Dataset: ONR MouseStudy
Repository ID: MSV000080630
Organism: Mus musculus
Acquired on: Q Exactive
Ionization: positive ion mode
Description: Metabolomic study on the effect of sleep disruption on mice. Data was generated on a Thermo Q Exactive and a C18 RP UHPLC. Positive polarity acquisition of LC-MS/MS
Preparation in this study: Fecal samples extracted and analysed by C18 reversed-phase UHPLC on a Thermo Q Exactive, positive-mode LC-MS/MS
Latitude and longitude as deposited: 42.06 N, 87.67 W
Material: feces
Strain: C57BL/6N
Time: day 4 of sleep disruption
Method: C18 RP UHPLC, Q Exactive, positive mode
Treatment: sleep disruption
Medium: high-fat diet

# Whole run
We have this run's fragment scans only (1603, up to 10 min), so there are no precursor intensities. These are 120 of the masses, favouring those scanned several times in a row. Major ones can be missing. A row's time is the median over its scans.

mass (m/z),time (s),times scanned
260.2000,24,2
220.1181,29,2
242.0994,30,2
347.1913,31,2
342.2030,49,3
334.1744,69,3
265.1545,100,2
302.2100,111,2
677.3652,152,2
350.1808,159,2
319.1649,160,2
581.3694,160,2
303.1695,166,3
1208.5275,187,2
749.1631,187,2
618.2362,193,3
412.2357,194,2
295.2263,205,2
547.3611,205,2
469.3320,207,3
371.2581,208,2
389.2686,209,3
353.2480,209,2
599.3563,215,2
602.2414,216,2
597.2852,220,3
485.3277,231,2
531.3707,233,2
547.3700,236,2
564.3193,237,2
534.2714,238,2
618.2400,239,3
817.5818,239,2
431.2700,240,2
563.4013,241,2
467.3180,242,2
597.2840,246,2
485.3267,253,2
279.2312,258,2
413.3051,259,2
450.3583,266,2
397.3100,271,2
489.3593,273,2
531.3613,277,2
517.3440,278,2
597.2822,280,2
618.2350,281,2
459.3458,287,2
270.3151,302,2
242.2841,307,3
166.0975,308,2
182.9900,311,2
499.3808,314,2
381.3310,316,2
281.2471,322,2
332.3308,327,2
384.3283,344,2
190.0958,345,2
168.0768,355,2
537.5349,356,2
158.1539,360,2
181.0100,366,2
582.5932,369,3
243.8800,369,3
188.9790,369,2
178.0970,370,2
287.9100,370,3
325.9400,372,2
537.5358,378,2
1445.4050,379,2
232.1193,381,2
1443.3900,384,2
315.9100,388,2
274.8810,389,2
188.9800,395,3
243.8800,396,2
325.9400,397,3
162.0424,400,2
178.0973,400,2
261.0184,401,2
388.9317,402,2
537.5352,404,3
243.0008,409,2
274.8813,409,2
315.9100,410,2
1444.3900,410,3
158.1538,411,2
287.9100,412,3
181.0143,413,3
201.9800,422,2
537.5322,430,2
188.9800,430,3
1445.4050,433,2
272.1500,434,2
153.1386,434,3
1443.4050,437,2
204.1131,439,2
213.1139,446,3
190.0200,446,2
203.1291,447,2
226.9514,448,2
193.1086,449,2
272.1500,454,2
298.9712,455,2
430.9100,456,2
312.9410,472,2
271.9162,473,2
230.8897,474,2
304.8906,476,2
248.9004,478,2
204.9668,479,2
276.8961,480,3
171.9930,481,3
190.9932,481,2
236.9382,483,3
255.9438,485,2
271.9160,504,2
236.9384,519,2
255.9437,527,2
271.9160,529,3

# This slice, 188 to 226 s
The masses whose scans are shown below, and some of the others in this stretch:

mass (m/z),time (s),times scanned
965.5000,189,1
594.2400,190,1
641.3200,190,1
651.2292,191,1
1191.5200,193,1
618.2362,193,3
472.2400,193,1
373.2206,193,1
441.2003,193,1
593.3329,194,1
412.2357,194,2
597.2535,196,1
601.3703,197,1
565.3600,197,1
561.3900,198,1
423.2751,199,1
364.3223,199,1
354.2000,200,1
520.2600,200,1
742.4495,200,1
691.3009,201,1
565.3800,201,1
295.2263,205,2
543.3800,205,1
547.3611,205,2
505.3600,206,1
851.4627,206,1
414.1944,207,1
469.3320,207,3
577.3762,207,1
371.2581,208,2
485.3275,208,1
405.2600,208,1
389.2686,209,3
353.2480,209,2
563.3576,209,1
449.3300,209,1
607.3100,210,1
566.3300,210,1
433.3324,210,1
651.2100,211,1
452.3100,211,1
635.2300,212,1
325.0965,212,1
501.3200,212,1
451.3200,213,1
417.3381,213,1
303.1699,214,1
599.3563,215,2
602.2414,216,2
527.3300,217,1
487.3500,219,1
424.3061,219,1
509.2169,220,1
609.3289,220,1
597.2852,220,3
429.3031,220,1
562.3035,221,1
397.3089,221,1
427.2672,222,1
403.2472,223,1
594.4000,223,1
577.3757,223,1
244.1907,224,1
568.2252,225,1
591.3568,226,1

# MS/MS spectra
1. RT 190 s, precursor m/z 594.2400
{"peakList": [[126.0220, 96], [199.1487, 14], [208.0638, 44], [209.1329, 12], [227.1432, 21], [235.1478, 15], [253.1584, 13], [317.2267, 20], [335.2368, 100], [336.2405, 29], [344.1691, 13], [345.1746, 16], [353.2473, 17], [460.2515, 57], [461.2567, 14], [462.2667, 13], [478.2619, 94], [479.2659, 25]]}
C26H44NO10S2+; most likely C26H43NO10S2 as [M+H]+. No structure assigned. Class: Steroids and steroid derivatives.
Structure candidates for C26H43NO10S2 [M+H]+, most likely first:
- CC(CCC(=O)NCCS(=O)(=O)O)C1CCC2C3C(=O)CC4CC(OS(=O)(=O)O)CCC4(C)C3CC(O)C12C (in silico) 0.14
- other 0.86
Fragment ions:
- 126.0220 C2H8NO3S+
- 199.1487 C15H19+
- 208.0638 C7H14NO4S+
- 209.1329 C16H17+
- 227.1432 C16H19O+
- 235.1478 C18H19+
- 253.1584 C18H21O+
- 317.2267 C24H29+
- 335.2368 C24H31O+
- 353.2473 C24H33O2+
- 460.2515 C22H38NO9+
- 478.2619 C22H40NO10+

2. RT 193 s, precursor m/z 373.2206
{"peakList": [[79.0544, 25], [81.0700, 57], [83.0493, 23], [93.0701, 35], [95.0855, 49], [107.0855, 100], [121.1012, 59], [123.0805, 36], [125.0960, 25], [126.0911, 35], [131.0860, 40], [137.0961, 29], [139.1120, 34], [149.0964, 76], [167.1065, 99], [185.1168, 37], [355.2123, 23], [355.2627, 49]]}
C19H33O7+; most likely C19H32O7 as [M+H]+. No structure assigned.
Fragment ions:
- 79.0544 C6H7+
- 81.0700 C6H9+
- 83.0493 C5H7O+
- 93.0701 C7H9+
- 95.0855 C7H11+
- 107.0855 C8H11+
- 121.1012 C9H13+
- 123.0805 C8H11O+
- 125.0960 C8H13O+
- 131.0860 C10H11+
- 137.0961 C9H13O+
- 139.1120 C9H15O+
- 149.0964 C10H13O+
- 167.1065 C10H15O2+
- 185.1168 C10H17O3+
- 355.2123 C19H31O6+

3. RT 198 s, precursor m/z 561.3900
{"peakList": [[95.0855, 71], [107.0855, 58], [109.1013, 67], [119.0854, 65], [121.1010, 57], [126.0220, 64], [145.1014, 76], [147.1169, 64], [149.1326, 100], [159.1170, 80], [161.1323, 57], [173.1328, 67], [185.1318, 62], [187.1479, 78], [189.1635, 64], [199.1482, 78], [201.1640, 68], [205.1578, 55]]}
Low-mass fragments fit 173.1328 C13H17+, 161.1323 C12H17+, 159.1170 C12H15+, 149.1326 C11H17+, 147.1169 C11H15+, 145.1014 C11H13+, 121.1010 C9H13+, 119.0854 C9H11+, 109.1013 C8H13+, 107.0855 C8H11+, 95.0855 C7H11+. Formula candidates: C30H58O7P+, score 0.32; C32H53N2O6+, score 0.28.

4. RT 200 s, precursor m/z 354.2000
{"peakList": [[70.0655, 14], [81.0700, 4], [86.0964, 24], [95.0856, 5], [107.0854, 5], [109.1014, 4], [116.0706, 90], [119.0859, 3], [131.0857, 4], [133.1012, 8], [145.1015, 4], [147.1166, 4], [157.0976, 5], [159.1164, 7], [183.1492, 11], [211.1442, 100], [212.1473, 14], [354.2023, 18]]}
C17H28N3O5+; most likely C17H27N3O5 as [M+H]+. No structure assigned.
Fragment ions:
- 70.0655 C4H8N+
- 86.0964 C5H12N+
- 95.0856 C7H11+
- 107.0854 C8H11+
- 109.1014 C8H13+
- 116.0706 C5H10NO2+
- 131.0857 C10H11+
- 133.1012 C10H13+
- 145.1015 C11H13+
- 147.1166 C11H15+
- 157.0976 C7H13N2O2+
- 159.1164 C12H15+
- 183.1492 C10H19N2O+
- 211.1442 C11H19N2O2+
- 354.2023 C17H28N3O5+ (precursor)

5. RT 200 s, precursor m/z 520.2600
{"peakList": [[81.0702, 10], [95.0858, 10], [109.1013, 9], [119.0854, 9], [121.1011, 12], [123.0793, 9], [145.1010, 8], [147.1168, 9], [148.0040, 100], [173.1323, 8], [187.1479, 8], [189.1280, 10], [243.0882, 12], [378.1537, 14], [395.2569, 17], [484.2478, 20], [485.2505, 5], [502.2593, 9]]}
Low-mass fragments fit 173.1323 C13H17+, 147.1168 C11H15+, 145.1010 C11H13+, 121.1011 C9H13+, 119.0854 C9H11+, 109.1013 C8H13+, 95.0858 C7H11+, 81.0702 C6H9+.

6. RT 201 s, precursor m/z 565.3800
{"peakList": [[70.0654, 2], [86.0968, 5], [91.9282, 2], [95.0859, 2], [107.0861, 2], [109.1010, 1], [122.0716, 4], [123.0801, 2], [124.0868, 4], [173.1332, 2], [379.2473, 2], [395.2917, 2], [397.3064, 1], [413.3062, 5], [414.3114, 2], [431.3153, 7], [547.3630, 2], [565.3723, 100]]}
Low-mass fragments fit 173.1332 C13H17+, 109.1010 C8H13+, 107.0861 C8H11+, 95.0859 C7H11+, 86.0968 C5H12N+, 70.0654 C4H8N+. Possible markers: 86.0968 (leucine or isoleucine immonium), 70.0654 (proline immonium).

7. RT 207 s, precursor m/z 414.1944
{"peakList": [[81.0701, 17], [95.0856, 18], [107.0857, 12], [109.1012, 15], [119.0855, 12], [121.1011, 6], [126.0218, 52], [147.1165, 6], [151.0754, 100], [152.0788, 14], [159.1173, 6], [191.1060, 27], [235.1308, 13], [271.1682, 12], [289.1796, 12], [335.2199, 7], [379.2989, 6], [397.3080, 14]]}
C20H32NO6S+; most likely C20H31NO6S as [M+H]+. No structure assigned.
Structure candidates for C20H31NO6S [M+H]+, most likely first:
- Cc1c(O)cc2c(c1C)OC(C)(CCCC(C)C(=O)NCCS(=O)(=O)O)CC2 (in silico) 0.19
- other 0.81
Fragment ions:
- 81.0701 C6H9+
- 95.0856 C7H11+
- 107.0857 C8H11+
- 109.1012 C8H13+
- 119.0855 C9H11+
- 121.1011 C9H13+
- 126.0218 C2H8NO3S+
- 147.1165 C11H15+
- 151.0754 C9H11O2+
- 159.1173 C12H15+
- 191.1060 C12H15O2+
- 271.1682 C18H23O2+
- 289.1796 C18H25O3+
- 335.2199 C20H31O4+

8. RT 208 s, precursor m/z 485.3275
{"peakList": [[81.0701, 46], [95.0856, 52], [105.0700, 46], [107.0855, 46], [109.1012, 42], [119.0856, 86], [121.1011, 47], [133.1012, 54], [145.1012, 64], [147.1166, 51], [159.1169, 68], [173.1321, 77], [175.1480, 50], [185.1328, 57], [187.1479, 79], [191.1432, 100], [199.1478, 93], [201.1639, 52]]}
Level 3: related to the [M+H]+ ion of Machaerogenin, CC1(CO)CC2C3=CCC4C5(C)CCC(O)C(C)(C)C5CCC4(C)C3(C)CCC23CC1OC3=O, with +O -H2 (+13.9793 Da). Ion C30H45O5+, neutral C30H44O5. The formula is firmer than the structure.
Fragment ions:
- 95.0856 C7H11+
- 105.0700 C8H9+
- 107.0855 C8H11+
- 109.1012 C8H13+
- 119.0856 C9H11+
- 121.1011 C9H13+
- 133.1012 C10H13+
- 145.1012 C11H13+
- 147.1166 C11H15+
- 159.1169 C12H15+
- 173.1321 C13H17+
- 175.1480 C13H19+
- 185.1328 C14H17+
- 187.1479 C14H19+
- 191.1432 C13H19O+
- 199.1478 C15H19+
- 201.1639 C15H21+

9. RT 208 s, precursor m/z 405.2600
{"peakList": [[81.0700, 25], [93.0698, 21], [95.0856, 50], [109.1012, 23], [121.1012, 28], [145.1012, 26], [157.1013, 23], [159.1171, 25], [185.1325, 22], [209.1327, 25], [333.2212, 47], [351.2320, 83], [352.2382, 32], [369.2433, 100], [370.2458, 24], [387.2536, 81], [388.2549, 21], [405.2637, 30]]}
C24H37O5+; most likely C24H36O5 as [M+H]+. No structure assigned.
Fragment ions:
- 81.0700 C6H9+
- 93.0698 C7H9+
- 95.0856 C7H11+
- 109.1012 C8H13+
- 121.1012 C9H13+
- 145.1012 C11H13+
- 157.1013 C12H13+
- 159.1171 C12H15+
- 185.1325 C14H17+
- 209.1327 C16H17+
- 333.2212 C24H29O+
- 351.2320 C24H31O2+
- 369.2433 C24H33O3+
- 387.2536 C24H35O4+
- 405.2637 C24H37O5+ (precursor)

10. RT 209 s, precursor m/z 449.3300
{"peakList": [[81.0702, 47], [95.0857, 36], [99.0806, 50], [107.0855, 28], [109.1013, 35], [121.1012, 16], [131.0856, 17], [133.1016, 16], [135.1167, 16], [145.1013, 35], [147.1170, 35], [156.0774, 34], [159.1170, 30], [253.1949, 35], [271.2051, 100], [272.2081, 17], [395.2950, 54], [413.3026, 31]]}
Ion formula C27H45O5+; adduct and structure open.
Fragment ions:
- 81.0702 C6H9+
- 95.0857 C7H11+
- 99.0806 C6H11O+
- 107.0855 C8H11+
- 109.1013 C8H13+
- 121.1012 C9H13+
- 131.0856 C10H11+
- 133.1016 C10H13+
- 135.1167 C10H15+
- 145.1013 C11H13+
- 147.1170 C11H15+
- 159.1170 C12H15+
- 271.2051 C19H27O+
- 395.2950 C27H39O2+
- 413.3026 C27H41O3+

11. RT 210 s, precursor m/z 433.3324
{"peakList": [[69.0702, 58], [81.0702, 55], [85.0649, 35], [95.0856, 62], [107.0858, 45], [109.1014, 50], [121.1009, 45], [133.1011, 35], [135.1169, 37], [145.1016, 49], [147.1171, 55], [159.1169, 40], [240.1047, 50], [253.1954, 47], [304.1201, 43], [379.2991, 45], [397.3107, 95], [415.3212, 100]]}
Ion formula C27H45O4+; adduct and structure open.
Fragment ions:
- 69.0702 C5H9+
- 81.0702 C6H9+
- 85.0649 C5H9O+
- 95.0856 C7H11+
- 107.0858 C8H11+
- 109.1014 C8H13+
- 121.1009 C9H13+
- 133.1011 C10H13+
- 135.1169 C10H15+
- 145.1016 C11H13+
- 147.1171 C11H15+
- 159.1169 C12H15+
- 379.2991 C27H39O+
- 397.3107 C27H41O2+
- 415.3212 C27H43O3+

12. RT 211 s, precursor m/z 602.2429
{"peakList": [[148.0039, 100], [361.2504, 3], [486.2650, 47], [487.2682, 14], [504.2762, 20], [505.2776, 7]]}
[M+Na]+ of C26H45NO9S2: taurodeoxycholic acid 3-sulfate, CC(CCC(=O)NCCS(=O)(=O)O)C1CCC2C3CCC4CC(OS(=O)(=O)O)CCC4(C)C3CC(O)C12C, or an isomer much like it. Class: Steroids and steroid derivatives.
Structure candidates for C26H45NO9S2 [M+Na]+, most likely first:
- taurodeoxycholic acid 3-sulfate, CC(CCC(=O)NCCS(=O)(=O)O)C1CCC2C3CCC4CC(OS(=O)(=O)O)CCC4(C)C3CC(O)C12C 0.35
- Taurochenodeoxycholic acid 3-sulfate, CC(CCC(=O)NCCS(=O)(=O)O)C1CCC2C3C(O)CC4CC(OS(=O)(=O)O)CCC4(C)C3CCC12C 0.08
- Taurochenodeoxycholic acid 7-sulfate, CC(CCC(=O)NCCS(=O)(=O)O)C1CCC2C3C(OS(=O)(=O)O)CC4CC(O)CCC4(C)C3CCC12C 0.05
- other 0.52
Fragment ions:
- 504.2762 C26H43NNaO5S+

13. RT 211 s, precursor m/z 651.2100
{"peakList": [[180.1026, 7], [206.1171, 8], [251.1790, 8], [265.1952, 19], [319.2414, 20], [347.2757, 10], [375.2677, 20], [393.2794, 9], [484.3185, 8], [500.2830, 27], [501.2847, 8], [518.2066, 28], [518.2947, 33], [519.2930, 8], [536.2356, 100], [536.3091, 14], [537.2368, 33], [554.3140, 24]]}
Unknown.

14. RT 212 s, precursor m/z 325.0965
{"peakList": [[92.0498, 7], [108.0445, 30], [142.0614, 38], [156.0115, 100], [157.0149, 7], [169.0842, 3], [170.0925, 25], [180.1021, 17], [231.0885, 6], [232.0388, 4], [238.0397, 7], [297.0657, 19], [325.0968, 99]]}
C13H17N4O4S+; most likely C13H16N4O4S as [M+H]+. No structure assigned. Class: Benzene and substituted derivatives.
Structure candidates for C13H16N4O4S [M+H]+, most likely first:
- CCOc1nc(NS(=O)(=O)c2ccc(N)cc2)cc(OC)n1 (in silico) 0.09
- CCOc1cc(NS(=O)(=O)c2ccc(N)cc2)nc(OC)n1 (in silico) 0.05
- CCOc1cc(OC)nc(NS(=O)(=O)c2ccc(N)cc2)n1 (in silico) 0.03
- other 0.83
Fragment ions:
- 92.0498 C6H6N+
- 108.0445 C6H6NO+
- 142.0614 C5H8N3O2+
- 156.0115 C6H6NO2S+
- 170.0925 C7H12N3O2+
- 180.1021 C10H14NO2+
- 231.0885 C11H11N4O2+
- 297.0657 C11H13N4O4S+
- 325.0968 C13H17N4O4S+ (precursor)

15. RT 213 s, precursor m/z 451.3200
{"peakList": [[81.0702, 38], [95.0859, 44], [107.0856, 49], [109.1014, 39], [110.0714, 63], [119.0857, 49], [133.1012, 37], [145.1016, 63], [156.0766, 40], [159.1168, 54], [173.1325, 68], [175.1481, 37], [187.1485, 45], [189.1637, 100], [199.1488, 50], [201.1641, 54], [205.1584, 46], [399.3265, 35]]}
Ion formula C30H43O3+; adduct and structure open. Class: Prenol lipids.
Fragment ions:
- 81.0702 C6H9+
- 95.0859 C7H11+
- 107.0856 C8H11+
- 109.1014 C8H13+
- 119.0857 C9H11+
- 133.1012 C10H13+
- 145.1016 C11H13+
- 159.1168 C12H15+
- 173.1325 C13H17+
- 175.1481 C13H19+
- 187.1485 C14H19+
- 189.1637 C14H21+
- 199.1488 C15H19+
- 201.1641 C15H21+
- 205.1584 C14H21O+

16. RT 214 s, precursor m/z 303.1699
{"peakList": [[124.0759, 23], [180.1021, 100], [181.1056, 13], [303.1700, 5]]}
Ion formula probably C17H23N2O3+.
Fragment ions:
- 124.0759 C7H10NO+
- 180.1021 C10H14NO2+
- 303.1700 C17H23N2O3+ (precursor)

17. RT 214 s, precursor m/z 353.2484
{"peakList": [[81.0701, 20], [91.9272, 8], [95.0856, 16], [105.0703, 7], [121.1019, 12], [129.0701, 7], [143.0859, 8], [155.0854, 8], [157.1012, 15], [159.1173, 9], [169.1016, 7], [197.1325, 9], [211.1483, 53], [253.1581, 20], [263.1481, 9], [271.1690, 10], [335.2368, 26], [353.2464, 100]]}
Ion formula probably C24H33O2+.
Fragment ions:
- 81.0701 C6H9+
- 95.0856 C7H11+
- 105.0703 C8H9+
- 121.1019 C9H13+
- 129.0701 C10H9+
- 143.0859 C11H11+
- 155.0854 C12H11+
- 157.1012 C12H13+
- 159.1173 C12H15+
- 169.1016 C13H13+
- 197.1325 C15H17+
- 211.1483 C16H19+
- 253.1581 C18H21O+
- 271.1690 C18H23O2+
- 335.2368 C24H31O+
- 353.2464 C24H33O2+ (precursor)

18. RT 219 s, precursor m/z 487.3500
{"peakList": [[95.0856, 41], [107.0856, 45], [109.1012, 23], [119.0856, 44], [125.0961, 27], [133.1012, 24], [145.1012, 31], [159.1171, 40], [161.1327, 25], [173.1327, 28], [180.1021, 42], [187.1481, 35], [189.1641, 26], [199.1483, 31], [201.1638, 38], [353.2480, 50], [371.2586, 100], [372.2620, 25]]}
Low-mass fragments fit 173.1327 C13H17+, 161.1327 C12H17+, 159.1171 C12H15+, 145.1012 C11H13+, 133.1012 C10H13+, 119.0856 C9H11+, 109.1012 C8H13+, 107.0856 C8H11+, 95.0856 C7H11+.

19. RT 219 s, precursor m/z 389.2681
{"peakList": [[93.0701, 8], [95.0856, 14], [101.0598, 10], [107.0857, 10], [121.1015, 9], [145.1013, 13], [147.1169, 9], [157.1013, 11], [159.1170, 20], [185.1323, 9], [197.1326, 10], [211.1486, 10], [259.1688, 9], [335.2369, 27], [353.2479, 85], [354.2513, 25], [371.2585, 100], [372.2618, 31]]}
Tentatively 2b-Hydroxycholate, CC(CCC(=O)O)C1CCC2C3C(O)CC4CC(O)C(O)CC4(C)C3CC(O)C12C or a related isomer (C24H40O6, [M+H-2H2O]+). Class: Steroids and steroid derivatives.
Fragment ions:
- 93.0701 C7H9+
- 95.0856 C7H11+
- 101.0598 C5H9O2+
- 107.0857 C8H11+
- 121.1015 C9H13+
- 145.1013 C11H13+
- 147.1169 C11H15+
- 157.1013 C12H13+
- 159.1170 C12H15+
- 185.1323 C14H17+
- 197.1326 C15H17+
- 211.1486 C16H19+
- 259.1688 C17H23O2+
- 335.2369 C24H31O+
- 353.2479 C24H33O2+
- 371.2585 C24H35O3+

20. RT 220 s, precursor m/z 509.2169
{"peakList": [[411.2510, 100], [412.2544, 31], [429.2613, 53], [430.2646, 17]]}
C24H38NaO8S+; most likely C24H38O8S as [M+Na]+. No structure assigned. Class: Steroids and steroid derivatives.
Structure candidates for C24H38O8S [M+Na]+, most likely first:
- CC(CCC(=O)O)C1CCC2C3C(O)CC4CC(OS(=O)(=O)O)CCC4(C)C3CC(=O)C12C (in silico) 0.13
- CC(CCC(=O)O)C1CCC2C3C(OS(=O)(=O)O)CC4CC(=O)CCC4(C)C3CC(O)C12C 0.13
- CC(CCC(=O)O)C1CCC2C3C(=O)CC4CC(O)CCC4(C)C3CC(OS(=O)(=O)O)C12C (in silico) 0.03
- other 0.71
Fragment ions:
- 411.2510 C24H36NaO4+
- 429.2613 C24H38NaO5+

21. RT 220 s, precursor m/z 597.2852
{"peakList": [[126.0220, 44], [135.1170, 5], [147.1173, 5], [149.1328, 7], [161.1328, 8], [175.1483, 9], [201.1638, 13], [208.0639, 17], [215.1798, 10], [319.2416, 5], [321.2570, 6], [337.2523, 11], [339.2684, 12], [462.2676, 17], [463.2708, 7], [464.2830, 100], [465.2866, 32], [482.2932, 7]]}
Appears at about the same time as scan 12, and together they fit one molecule, C26H45NO9S2, as [M+Na]+ there and [M+NH4]+ here. From this scan alone: [M+NH4]+ of C26H45NO9S2; probably Taurochenodeoxycholic acid 3-sulfate, CC(CCC(=O)NCCS(=O)(=O)O)C1CCC2C3C(O)CC4CC(OS(=O)(=O)O)CCC4(C)C3CCC12C or a near isomer. A better scan would help confirm this.
Structure candidates for C26H45NO9S2 [M+NH4]+, most likely first:
- Taurochenodeoxycholic acid 3-sulfate, CC(CCC(=O)NCCS(=O)(=O)O)C1CCC2C3C(O)CC4CC(OS(=O)(=O)O)CCC4(C)C3CCC12C 0.31
- Taurochenodeoxycholic acid 7-sulfate, CC(CCC(=O)NCCS(=O)(=O)O)C1CCC2C3C(OS(=O)(=O)O)CC4CC(O)CCC4(C)C3CCC12C 0.10
- taurodeoxycholic acid 3-sulfate, CC(CCC(=O)NCCS(=O)(=O)O)C1CCC2C3CCC4CC(OS(=O)(=O)O)CCC4(C)C3CC(O)C12C 0.07
- other 0.52
Fragment ions:
- 126.0220 C2H8NO3S+
- 135.1170 C10H15+
- 147.1173 C11H15+
- 149.1328 C11H17+
- 161.1328 C12H17+
- 175.1483 C13H19+
- 201.1638 C15H21+
- 208.0639 C7H14NO4S+
- 215.1798 C16H23+
- 339.2684 C24H35O+
- 462.2676 C22H40NO9+
- 464.2830 C22H42NO9+

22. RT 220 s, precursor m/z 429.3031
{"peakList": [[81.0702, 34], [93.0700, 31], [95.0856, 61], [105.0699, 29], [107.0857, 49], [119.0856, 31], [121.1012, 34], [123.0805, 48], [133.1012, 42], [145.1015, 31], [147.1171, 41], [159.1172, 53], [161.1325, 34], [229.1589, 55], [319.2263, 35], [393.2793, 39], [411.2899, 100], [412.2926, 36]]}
Low-mass fragments fit 161.1325 C12H17+, 159.1172 C12H15+, 147.1171 C11H15+, 145.1015 C11H13+, 133.1012 C10H13+, 121.1012 C9H13+, 119.0856 C9H11+, 107.0857 C8H11+, 105.0699 C8H9+, 95.0856 C7H11+, 93.0700 C7H9+, 81.0702 C6H9+.

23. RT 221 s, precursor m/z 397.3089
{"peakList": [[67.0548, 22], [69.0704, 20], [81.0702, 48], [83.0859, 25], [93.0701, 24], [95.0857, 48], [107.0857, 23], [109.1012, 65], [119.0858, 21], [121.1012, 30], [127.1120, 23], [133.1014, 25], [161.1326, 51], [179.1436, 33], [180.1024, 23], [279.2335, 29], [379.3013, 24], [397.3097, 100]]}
Ion formula C27H41O2+; adduct and structure open.
Structure candidates, most likely first:
- CC(CCC(=O)C(C)(C)O)C1CCC2C3=CC=C4CCCC(O)C4(C)C3CCC21C as [M+H-H2O]+ 0.07
- 25-hydroxy-24-oxocalciol, C=C1CCC(O)CC1=CC=C1CCCC2(C)C1CCC2C(C)CCC(=O)C(C)(C)O as [M+H-H2O]+ 0.06
- CC(CCC(=O)C(C)(C)O)C1CCC2C3=CC=C4CC(O)CCC4(C)C3CCC21C as [M+H-H2O]+ 0.05
- Calcitetrol, C=C1C(=CC=C2CCCC3(C)C2CCC3C(C)CCC(O)C(C)(C)O)CC(O)CC1O as [M+H-2H2O]+ 0.05
- 16-Dehydroepicalcitriol, C=C1C(=CC=C2CCCC3(C)C(C(C)CCCC(C)(C)O)=CCC23)CC(O)CC1O as [M+H-H2O]+ 0.05
- other 0.72
Fragment ions:
- 67.0548 C5H7+
- 69.0704 C5H9+
- 81.0702 C6H9+
- 83.0859 C6H11+
- 93.0701 C7H9+
- 95.0857 C7H11+
- 107.0857 C8H11+
- 109.1012 C8H13+
- 119.0858 C9H11+
- 121.1012 C9H13+
- 127.1120 C8H15O+
- 133.1014 C10H13+
- 161.1326 C12H17+
- 179.1436 C12H19O+
- 279.2335 C18H31O2+
- 379.3013 C27H39O+
- 397.3097 C27H41O2+ (precursor)

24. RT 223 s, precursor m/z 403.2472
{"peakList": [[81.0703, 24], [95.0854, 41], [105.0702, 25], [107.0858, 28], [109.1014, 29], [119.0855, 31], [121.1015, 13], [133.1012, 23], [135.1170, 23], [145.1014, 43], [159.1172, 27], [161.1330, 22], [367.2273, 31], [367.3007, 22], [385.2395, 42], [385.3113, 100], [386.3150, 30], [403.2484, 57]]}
C24H35O5+; most likely C24H34O5 as [M+H]+. No structure assigned.
Structure candidates for C24H34O5 [M+H]+, most likely first:
- Bufogenin B, CC12CCC(O)CC1CCC1C2CCC2(C)C(c3ccc(=O)oc3)C(O)CC12O 0.06
- Telocinobufagin, CC12CCC(O)CC1(O)CCC1C2CCC2(C)C(c3ccc(=O)oc3)CCC12O 0.04
- other 0.90
Fragment ions:
- 81.0703 C6H9+
- 95.0854 C7H11+
- 105.0702 C8H9+
- 107.0858 C8H11+
- 109.1014 C8H13+
- 119.0855 C9H11+
- 121.1015 C9H13+
- 133.1012 C10H13+
- 135.1170 C10H15+
- 145.1014 C11H13+
- 159.1172 C12H15+
- 161.1330 C12H17+
- 367.2273 C24H31O3+
- 385.2395 C24H33O4+
- 403.2484 C24H35O5+ (precursor)

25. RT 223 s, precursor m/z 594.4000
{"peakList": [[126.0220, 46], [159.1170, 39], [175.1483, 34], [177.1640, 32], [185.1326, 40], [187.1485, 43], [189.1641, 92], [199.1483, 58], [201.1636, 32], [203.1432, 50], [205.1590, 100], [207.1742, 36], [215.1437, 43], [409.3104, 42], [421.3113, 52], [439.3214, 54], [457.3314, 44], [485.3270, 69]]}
Ion formula C33H56NO8+; adduct and structure open.
Fragment ions:
- 159.1170 C12H15+
- 175.1483 C13H19+
- 177.1640 C13H21+
- 185.1326 C14H17+
- 187.1485 C14H19+
- 189.1641 C14H21+
- 199.1483 C15H19+
- 201.1636 C15H21+
- 203.1432 C14H19O+
- 205.1590 C14H21O+
- 207.1742 C14H23O+
- 215.1437 C15H19O+
- 457.3314 C29H45O4+
- 485.3270 C30H45O5+

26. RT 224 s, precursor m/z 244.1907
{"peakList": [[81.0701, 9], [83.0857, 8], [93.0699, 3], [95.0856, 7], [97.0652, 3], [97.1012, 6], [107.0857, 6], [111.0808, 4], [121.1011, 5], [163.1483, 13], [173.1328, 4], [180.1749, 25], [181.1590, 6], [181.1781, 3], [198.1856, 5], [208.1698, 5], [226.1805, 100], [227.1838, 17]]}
C13H26NO3+; most likely C13H25NO3 as [M+H]+. No structure assigned. Class: Fatty Acyls.
Structure candidates for C13H25NO3 [M+H]+, most likely first:
- 13-amino-13-oxotridecanoic acid, NC(=O)CCCCCCCCCCCC(=O)O (in silico) 0.21
- other 0.79
Fragment ions:
- 81.0701 C6H9+
- 83.0857 C6H11+
- 95.0856 C7H11+
- 97.1012 C7H13+
- 107.0857 C8H11+
- 121.1011 C9H13+
- 163.1483 C12H19+
- 173.1328 C13H17+
- 180.1749 C12H22N+
- 181.1590 C12H21O+
- 198.1856 C12H24NO+
- 208.1698 C13H22NO+
- 226.1805 C13H24NO2+

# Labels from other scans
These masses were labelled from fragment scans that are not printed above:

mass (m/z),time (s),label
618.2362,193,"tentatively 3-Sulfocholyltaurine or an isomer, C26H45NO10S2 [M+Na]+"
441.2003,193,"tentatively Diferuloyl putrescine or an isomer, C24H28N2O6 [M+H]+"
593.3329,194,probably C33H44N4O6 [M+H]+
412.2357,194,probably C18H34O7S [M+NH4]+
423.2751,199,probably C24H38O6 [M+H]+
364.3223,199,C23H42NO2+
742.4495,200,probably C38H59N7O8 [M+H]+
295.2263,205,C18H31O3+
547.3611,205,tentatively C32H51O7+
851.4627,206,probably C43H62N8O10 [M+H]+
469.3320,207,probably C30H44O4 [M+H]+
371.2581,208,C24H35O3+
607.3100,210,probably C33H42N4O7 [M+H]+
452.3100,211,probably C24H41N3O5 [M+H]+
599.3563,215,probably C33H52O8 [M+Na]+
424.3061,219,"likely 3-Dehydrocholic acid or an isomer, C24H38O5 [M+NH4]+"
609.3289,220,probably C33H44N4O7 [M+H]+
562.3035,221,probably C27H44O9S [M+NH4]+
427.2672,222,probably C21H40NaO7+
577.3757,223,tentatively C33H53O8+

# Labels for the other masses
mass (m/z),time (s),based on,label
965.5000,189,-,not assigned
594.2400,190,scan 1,probably C26H43NO10S2 [M+H]+
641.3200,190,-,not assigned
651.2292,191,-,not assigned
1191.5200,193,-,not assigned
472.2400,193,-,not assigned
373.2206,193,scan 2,probably C19H32O7 [M+H]+
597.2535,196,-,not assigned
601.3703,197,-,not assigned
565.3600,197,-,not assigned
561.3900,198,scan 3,not assigned
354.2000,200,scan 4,probably C17H27N3O5 [M+H]+
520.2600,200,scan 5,not assigned
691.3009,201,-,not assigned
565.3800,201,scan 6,not assigned
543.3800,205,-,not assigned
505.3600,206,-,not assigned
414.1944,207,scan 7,probably C20H31NO6S [M+H]+
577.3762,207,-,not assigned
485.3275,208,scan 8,probably C30H44O5 [M+H]+
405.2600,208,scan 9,probably C24H36O5 [M+H]+
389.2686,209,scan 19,"tentatively 2b-Hydroxycholate or an isomer, C24H40O6 [M+H-2H2O]+"
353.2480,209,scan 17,tentatively C24H33O2+
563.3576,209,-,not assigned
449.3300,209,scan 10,C27H45O5+
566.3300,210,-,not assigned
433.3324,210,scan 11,C27H45O4+
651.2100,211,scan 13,not assigned
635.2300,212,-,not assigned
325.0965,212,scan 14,probably C13H16N4O4S [M+H]+
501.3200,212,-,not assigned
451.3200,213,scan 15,C30H43O3+
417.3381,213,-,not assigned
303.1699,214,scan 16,tentatively C17H23N2O3+
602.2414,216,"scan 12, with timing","taurodeoxycholic acid 3-sulfate or an isomer, C26H45NO9S2 [M+Na]+, though it may just be [M+Na]+ of the molecule that gives 597.2852 (likely Taurochenodeoxycholic acid 3-sulfate or an isomer)"
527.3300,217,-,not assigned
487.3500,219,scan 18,not assigned
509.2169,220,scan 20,probably C24H38O8S [M+Na]+
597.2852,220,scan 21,"likely Taurochenodeoxycholic acid 3-sulfate or an isomer, C26H45NO9S2 [M+NH4]+"
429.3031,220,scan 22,not assigned
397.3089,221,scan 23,C27H41O2+
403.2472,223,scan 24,probably C24H34O5 [M+H]+
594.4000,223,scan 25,C33H56NO8+
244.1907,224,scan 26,probably C13H25NO3 [M+H]+
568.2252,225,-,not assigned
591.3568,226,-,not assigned